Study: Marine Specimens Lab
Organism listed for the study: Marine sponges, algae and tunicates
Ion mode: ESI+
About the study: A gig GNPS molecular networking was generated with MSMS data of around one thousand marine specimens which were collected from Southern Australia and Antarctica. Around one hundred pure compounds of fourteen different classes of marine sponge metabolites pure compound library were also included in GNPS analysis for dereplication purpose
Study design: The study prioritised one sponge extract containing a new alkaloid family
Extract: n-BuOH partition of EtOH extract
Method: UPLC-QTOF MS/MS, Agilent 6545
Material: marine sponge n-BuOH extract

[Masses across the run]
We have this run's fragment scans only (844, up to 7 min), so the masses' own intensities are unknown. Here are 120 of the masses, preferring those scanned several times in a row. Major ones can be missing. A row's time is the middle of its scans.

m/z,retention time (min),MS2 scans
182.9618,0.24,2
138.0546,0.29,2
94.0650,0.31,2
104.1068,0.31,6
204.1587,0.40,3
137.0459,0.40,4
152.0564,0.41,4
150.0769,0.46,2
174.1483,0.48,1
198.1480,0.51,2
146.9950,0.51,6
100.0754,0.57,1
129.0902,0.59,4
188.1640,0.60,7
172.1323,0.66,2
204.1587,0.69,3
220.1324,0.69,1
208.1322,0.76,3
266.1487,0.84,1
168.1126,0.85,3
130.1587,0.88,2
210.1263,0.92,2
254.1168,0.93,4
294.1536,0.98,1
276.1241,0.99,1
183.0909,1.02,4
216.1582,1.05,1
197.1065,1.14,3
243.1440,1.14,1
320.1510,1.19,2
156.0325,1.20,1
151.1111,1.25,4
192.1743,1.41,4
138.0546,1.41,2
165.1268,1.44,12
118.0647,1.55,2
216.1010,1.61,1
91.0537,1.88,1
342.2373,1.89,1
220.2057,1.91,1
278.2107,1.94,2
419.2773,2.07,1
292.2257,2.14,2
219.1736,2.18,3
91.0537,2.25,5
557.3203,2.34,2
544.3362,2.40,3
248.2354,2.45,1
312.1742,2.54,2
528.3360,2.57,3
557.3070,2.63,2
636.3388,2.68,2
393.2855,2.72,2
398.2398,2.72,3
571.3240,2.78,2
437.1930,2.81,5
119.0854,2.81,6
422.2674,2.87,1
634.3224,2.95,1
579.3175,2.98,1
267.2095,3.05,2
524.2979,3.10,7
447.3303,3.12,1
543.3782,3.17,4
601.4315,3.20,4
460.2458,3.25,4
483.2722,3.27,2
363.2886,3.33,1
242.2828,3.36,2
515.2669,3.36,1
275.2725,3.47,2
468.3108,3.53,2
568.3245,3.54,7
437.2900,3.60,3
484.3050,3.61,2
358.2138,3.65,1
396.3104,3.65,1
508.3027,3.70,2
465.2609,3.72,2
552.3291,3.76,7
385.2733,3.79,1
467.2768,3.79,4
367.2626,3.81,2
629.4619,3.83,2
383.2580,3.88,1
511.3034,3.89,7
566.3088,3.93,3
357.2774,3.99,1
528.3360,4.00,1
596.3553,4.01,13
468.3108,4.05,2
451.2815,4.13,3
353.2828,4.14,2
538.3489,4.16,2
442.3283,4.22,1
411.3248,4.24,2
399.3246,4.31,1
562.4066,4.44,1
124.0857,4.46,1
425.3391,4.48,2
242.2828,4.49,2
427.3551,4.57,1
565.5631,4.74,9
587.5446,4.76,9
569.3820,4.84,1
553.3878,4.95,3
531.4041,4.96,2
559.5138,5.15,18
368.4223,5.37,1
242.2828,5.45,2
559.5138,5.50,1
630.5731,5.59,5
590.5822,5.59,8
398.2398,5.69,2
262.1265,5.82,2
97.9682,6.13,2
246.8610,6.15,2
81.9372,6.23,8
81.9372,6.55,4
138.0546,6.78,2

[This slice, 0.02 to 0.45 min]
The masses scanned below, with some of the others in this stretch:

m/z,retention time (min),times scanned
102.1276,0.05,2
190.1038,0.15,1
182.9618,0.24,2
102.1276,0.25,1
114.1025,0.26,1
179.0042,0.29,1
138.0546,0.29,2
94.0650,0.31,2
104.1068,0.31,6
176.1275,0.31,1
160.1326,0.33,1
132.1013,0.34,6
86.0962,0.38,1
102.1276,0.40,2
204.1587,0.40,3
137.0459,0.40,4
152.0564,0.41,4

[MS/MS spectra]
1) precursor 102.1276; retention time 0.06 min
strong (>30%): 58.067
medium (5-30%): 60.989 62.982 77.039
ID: C6H16N+; most likely C6H15N as [M+H]+. No structure assigned.
Possible structures for C6H15N [M+H]+ (probability):
Triethylamine, CCN(CC)CC, p=38%
1,3-Dimethylbutylamine, CC(C)CC(C)N, p=12%
Dipropylamine, CCCNCCC, p=12%
something else, p=38%
Peak assignments:
m/z 58.067 C3H8N+ loss of C3H8

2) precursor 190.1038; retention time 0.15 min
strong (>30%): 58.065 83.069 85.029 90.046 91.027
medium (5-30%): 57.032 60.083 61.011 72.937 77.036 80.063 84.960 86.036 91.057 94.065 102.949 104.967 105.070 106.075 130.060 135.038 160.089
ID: Formula: undetermined. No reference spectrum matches.

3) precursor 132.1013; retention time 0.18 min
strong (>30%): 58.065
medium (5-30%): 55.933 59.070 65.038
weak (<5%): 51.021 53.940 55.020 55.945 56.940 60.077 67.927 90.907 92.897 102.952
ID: C6H14NO2+; most likely C6H13NO2 as [M+H]+. No structure assigned.
Peak assignments:
m/z 58.065 C3H8N+ loss of C3H6O2
m/z 65.038 C5H5+

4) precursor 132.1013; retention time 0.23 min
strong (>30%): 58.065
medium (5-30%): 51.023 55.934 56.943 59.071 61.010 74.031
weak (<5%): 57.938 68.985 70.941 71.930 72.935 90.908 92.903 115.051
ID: C6H14NO2+; most likely C6H13NO2 as [M+H]+. No structure assigned.
Peak assignments:
m/z 51.023 C4H3+
m/z 58.065 C3H8N+ loss of C3H6O2

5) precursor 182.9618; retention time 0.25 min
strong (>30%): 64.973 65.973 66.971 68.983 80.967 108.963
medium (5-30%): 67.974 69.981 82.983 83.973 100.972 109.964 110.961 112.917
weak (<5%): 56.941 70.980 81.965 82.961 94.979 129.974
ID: Likely inorganic or metal-containing ion.

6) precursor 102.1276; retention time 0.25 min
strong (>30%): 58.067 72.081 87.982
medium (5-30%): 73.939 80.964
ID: C6H16N+; most likely C6H15N as [M+H]+. No structure assigned. Class: Organonitrogen compounds.
Possible structures for C6H15N [M+H]+ (probability):
Triethylamine, CCN(CC)CC, p=38%
methanidyl(pentan-2-yl)azanium, [CH2-][NH2+]C(C)CCC, p=15%
hexylamine, CCCCCCN, p=13%
something else, p=34%
Peak assignments:
m/z 58.067 C3H8N+ loss of C3H8
m/z 72.081 C4H10N+ loss of C2H6

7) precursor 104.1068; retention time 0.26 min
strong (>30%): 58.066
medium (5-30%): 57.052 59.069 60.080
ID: Ion formula C5H14NO+; adduct and structure open. Class: Organonitrogen compounds.
Peak assignments:
m/z 58.066 C3H8N+ loss of C2H6O
m/z 60.080 C3H10N+ loss of C2H4O

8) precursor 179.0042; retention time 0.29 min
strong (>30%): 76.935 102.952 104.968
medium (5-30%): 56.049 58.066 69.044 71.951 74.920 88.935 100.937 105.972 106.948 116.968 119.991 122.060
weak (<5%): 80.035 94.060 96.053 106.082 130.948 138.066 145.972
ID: C5H11AsO2, seen as [M+H]+. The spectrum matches Arsenobetaine, O=C([O-])C[As+](C)(C)C (MSI level 2).

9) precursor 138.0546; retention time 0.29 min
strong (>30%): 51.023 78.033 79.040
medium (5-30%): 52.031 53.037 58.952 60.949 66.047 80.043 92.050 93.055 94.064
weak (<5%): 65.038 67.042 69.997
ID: Ion formula C7H8NO2+; adduct and structure open.
Peak assignments:
m/z 51.023 C4H3+ loss of C3H5NO2
m/z 53.037 C4H5+ loss of C3H3NO2
m/z 65.038 C5H5+ loss of C2H3NO2
m/z 78.033 C5H4N+ loss of C2H4O2
m/z 92.050 C6H6N+ loss of CH2O2
m/z 94.064 C6H8N+ loss of CO2

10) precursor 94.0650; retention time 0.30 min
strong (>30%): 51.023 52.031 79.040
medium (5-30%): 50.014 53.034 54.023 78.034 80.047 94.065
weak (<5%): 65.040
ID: Ion formula C6H8N+; adduct and structure open. Class: Pyridines and derivatives. May be an in-source fragment.
Peak assignments:
m/z 51.023 C4H3+ loss of C2H5N
m/z 78.034 C5H4N+ loss of CH4
m/z 94.065 precursor

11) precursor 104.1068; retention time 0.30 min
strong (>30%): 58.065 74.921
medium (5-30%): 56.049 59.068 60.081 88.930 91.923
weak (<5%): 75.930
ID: Ion formula C5H14NO+; adduct and structure open.
Peak assignments:
m/z 56.049 C3H6N+
m/z 58.065 C3H8N+ loss of C2H6O
m/z 60.081 C3H10N+ loss of C2H4O

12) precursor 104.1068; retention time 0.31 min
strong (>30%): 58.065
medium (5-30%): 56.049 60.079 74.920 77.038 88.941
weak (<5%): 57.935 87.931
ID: Ion formula C5H14NO+; adduct and structure open.
Peak assignments:
m/z 56.049 C3H6N+
m/z 58.065 C3H8N+ loss of C2H6O

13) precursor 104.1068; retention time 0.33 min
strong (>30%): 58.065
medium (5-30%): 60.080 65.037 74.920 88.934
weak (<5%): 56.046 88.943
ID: Ion formula C5H14NO+; adduct and structure open. Class: Organonitrogen compounds.
Peak assignments:
m/z 58.065 C3H8N+ loss of C2H6O
m/z 60.080 C3H10N+ loss of C2H4O

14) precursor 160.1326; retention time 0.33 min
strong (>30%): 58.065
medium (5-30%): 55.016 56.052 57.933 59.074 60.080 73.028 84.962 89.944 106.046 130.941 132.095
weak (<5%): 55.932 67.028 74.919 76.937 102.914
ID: Ion formula C8H18NO2+; adduct and structure open.
Peak assignments:
m/z 58.065 C3H8N+
m/z 60.080 C3H10N+
m/z 73.028 C3H5O2+ loss of C5H13N

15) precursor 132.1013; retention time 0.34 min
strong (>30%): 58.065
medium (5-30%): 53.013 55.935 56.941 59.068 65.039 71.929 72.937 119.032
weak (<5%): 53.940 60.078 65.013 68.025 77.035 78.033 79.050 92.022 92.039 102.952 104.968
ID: C6H14NO2+; most likely C6H13NO2 as [M+H]+. No structure assigned.
Peak assignments:
m/z 58.065 C3H8N+ loss of C3H6O2
m/z 65.039 C5H5+

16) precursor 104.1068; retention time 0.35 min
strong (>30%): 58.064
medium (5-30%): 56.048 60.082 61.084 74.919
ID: Ion formula C5H14NO+; adduct and structure open.
Peak assignments:
m/z 56.048 C3H6N+
m/z 58.064 C3H8N+ loss of C2H6O
m/z 60.082 C3H10N+ loss of C2H4O

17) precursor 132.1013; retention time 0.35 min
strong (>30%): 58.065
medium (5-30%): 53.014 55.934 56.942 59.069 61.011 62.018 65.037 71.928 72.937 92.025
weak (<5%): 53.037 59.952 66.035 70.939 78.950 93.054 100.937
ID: Ion formula C6H14NO2+; adduct and structure open.
Peak assignments:
m/z 58.065 C3H8N+ loss of C3H6O2

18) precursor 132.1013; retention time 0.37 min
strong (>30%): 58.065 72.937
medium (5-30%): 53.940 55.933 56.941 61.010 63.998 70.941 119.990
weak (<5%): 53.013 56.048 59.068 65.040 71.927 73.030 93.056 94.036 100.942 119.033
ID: C6H14NO2+; most likely C6H13NO2 as [M+H]+. No structure assigned.
Peak assignments:
m/z 56.048 C3H6N+ loss of C3H8O2
m/z 58.065 C3H8N+ loss of C3H6O2

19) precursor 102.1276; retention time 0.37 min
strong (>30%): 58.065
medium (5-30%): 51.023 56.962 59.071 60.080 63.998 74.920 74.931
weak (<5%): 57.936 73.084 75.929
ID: C6H16N+; most likely C6H15N as [M+H]+. No structure assigned. A better scan would help confirm this.
Possible structures for C6H15N [M+H]+ (probability):
methanidyl(pentan-2-yl)azanium, [CH2-][NH2+]C(C)CCC, p=18%
Dipropylamine, CCCNCCC, p=7%
1,3-Dimethylbutylamine, CC(C)CC(C)N, p=6%
something else, p=69%
Peak assignments:
m/z 58.065 C3H8N+ loss of C3H8
m/z 60.080 C3H10N+ loss of C3H6

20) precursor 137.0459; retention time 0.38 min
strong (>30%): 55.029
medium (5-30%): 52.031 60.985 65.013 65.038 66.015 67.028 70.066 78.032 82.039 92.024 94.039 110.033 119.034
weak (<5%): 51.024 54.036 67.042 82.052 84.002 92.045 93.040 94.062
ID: Level 3: C5H4N4O | [M+H]+ | Hypoxanthine or isomer | O=c1[nH]cnc2[nH]cnc12.
Peak assignments:
m/z 55.029 C2H3N2+ loss of C3H2N2O
m/z 65.013 C3HN2+ loss of C2H4N2O
m/z 67.028 C3H3N2+ loss of C2H2N2O
m/z 82.039 C3H4N3+ loss of C2HNO
m/z 92.024 C4H2N3+ loss of CH3NO
m/z 94.039 C4H4N3+ loss of HNCO
m/z 110.033 C4H4N3O+ loss of HCN
m/z 119.034 C5H3N4+ loss of H2O

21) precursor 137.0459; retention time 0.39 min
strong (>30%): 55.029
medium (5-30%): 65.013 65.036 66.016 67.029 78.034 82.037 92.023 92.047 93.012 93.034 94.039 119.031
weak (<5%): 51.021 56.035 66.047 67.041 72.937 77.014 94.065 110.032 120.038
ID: C5H5N4O+; most likely C5H4N4O as [M+H]+. No structure assigned. A better scan would help confirm this.
Possible structures for C5H4N4O [M+H]+ (probability):
Hypoxanthine, Oc1ncnc2nc[nH]c12, p=26%
Allopurinol, Oc1ncnc2n[nH]cc12, p=19%
8H-purin-2-ol, Oc1ncc2c(n1)=NCN=2, p=5%
1H-imidazo[4,5-d][1,2,6]oxadiazepine, C1=NOC=Nc2nc[nH]c21, p=3%
something else, p=47%
Peak assignments:
m/z 55.029 C2H3N2+ loss of C3H2N2O
m/z 65.013 C3HN2+ loss of C2H4N2O
m/z 67.029 C3H3N2+ loss of C2H2N2O
m/z 94.039 C4H4N3+ loss of HNCO

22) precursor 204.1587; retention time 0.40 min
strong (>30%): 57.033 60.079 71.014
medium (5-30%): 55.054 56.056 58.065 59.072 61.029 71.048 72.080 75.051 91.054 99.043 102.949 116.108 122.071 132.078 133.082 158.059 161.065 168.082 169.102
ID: C10H22NO3+; most likely C10H22NO3 as [M]+. No structure assigned.
Possible structures for C10H22NO3 [M]+ (probability):
CCOC(=O)CC(O)CC[N+](C)(C)C (in silico), p=17%
something else, p=83%
Peak assignments:
m/z 55.054 C4H7+
m/z 57.033 C3H5O+
m/z 58.065 C3H8N+
m/z 60.079 C3H10N+
m/z 61.029 C2H5O2+
m/z 71.014 C3H3O2+
m/z 72.080 C4H10N+
m/z 91.054 C7H7+
m/z 99.043 C5H7O2+
m/z 116.108 C6H14NO+ loss of C4H8O2

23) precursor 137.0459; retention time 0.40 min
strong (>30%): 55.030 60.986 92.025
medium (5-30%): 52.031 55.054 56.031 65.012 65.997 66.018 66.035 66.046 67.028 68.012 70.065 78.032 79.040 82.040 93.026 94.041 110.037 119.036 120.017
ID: C5H5N4O+; most likely C5H4N4O as [M+H]+. No structure assigned.
Peak assignments:
m/z 55.030 C2H3N2+ loss of C3H2N2O
m/z 65.012 C3HN2+ loss of C2H4N2O
m/z 65.997 C3NO+ loss of C2H5N3
m/z 67.028 C3H3N2+ loss of C2H2N2O
m/z 68.012 C3H2NO+ loss of C2H3N3
m/z 82.040 C3H4N3+ loss of C2HNO
m/z 92.025 C4H2N3+ loss of CH3NO
m/z 94.041 C4H4N3+ loss of HNCO
m/z 119.036 C5H3N4+ loss of H2O

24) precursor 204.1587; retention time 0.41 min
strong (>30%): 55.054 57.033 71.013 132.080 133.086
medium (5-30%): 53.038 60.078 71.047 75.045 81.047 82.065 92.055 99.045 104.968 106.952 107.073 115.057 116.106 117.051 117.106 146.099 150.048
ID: Ion formula probably C10H22NO3+.
Peak assignments:
m/z 53.038 C4H5+
m/z 55.054 C4H7+
m/z 57.033 C3H5O+
m/z 71.013 C3H3O2+
m/z 75.045 C3H7O2+
m/z 82.065 C5H8N+
m/z 99.045 C5H7O2+
m/z 116.106 C6H14NO+ loss of C4H8O2

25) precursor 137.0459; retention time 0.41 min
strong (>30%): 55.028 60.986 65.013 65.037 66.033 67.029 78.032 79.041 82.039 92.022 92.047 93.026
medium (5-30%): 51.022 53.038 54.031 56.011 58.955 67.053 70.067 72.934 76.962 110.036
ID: Ion formula C5H5N4O+; adduct and structure open. A better scan would help confirm this. Some main peaks are unassigned, so the spectrum may be mixed.

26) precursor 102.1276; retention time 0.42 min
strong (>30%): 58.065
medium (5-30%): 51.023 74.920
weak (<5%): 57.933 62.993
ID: C6H16N+; most likely C6H15N as [M+H]+. No structure assigned. Class: Organonitrogen compounds.
Possible structures (probability):
Triethylamine, CCN(CC)CC as [M+H]+, p=40%
trimethyl(propyl)azanium, CCC[N+](C)(C)C as [M]+, p=22%
N,N-dimethylbutylamine, CCCCN(C)C as [M+H]+, p=5%
diethyl(dimethyl)azanium, CC[N+](C)(C)CC as [M]+, p=4%
something else, p=29%
Peak assignments:
m/z 58.065 C3H8N+ loss of C3H8

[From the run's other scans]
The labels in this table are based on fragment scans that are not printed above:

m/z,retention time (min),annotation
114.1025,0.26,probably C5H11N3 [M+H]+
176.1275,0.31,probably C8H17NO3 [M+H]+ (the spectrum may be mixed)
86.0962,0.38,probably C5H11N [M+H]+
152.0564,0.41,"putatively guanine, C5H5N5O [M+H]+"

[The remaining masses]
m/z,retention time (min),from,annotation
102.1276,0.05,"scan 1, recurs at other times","probably C6H15N [M+H]+ (perhaps background, or a peak's tail)"
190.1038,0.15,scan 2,unassigned
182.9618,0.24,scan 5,probably an inorganic or metal-containing ion
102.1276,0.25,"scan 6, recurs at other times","probably C6H15N [M+H]+ (perhaps background, or a peak's tail)"
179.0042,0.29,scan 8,"putatively Arsenobetaine, C5H11AsO2 [M+H]+"
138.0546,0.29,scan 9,C7H8NO2+
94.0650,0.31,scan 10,C6H8N+
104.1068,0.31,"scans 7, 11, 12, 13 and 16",C5H14NO+
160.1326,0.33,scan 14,C8H18NO2+
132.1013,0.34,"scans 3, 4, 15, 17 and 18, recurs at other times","probably C6H13NO2 [M+H]+ (perhaps background, or a peak's tail)"
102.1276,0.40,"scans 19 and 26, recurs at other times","probably C6H15N [M+H]+ (perhaps background, or a peak's tail)"
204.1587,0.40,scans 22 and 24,probably C10H22NO3 [M]+
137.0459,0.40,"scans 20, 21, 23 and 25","tentatively Hypoxanthine or an isomer, C5H4N4O [M+H]+"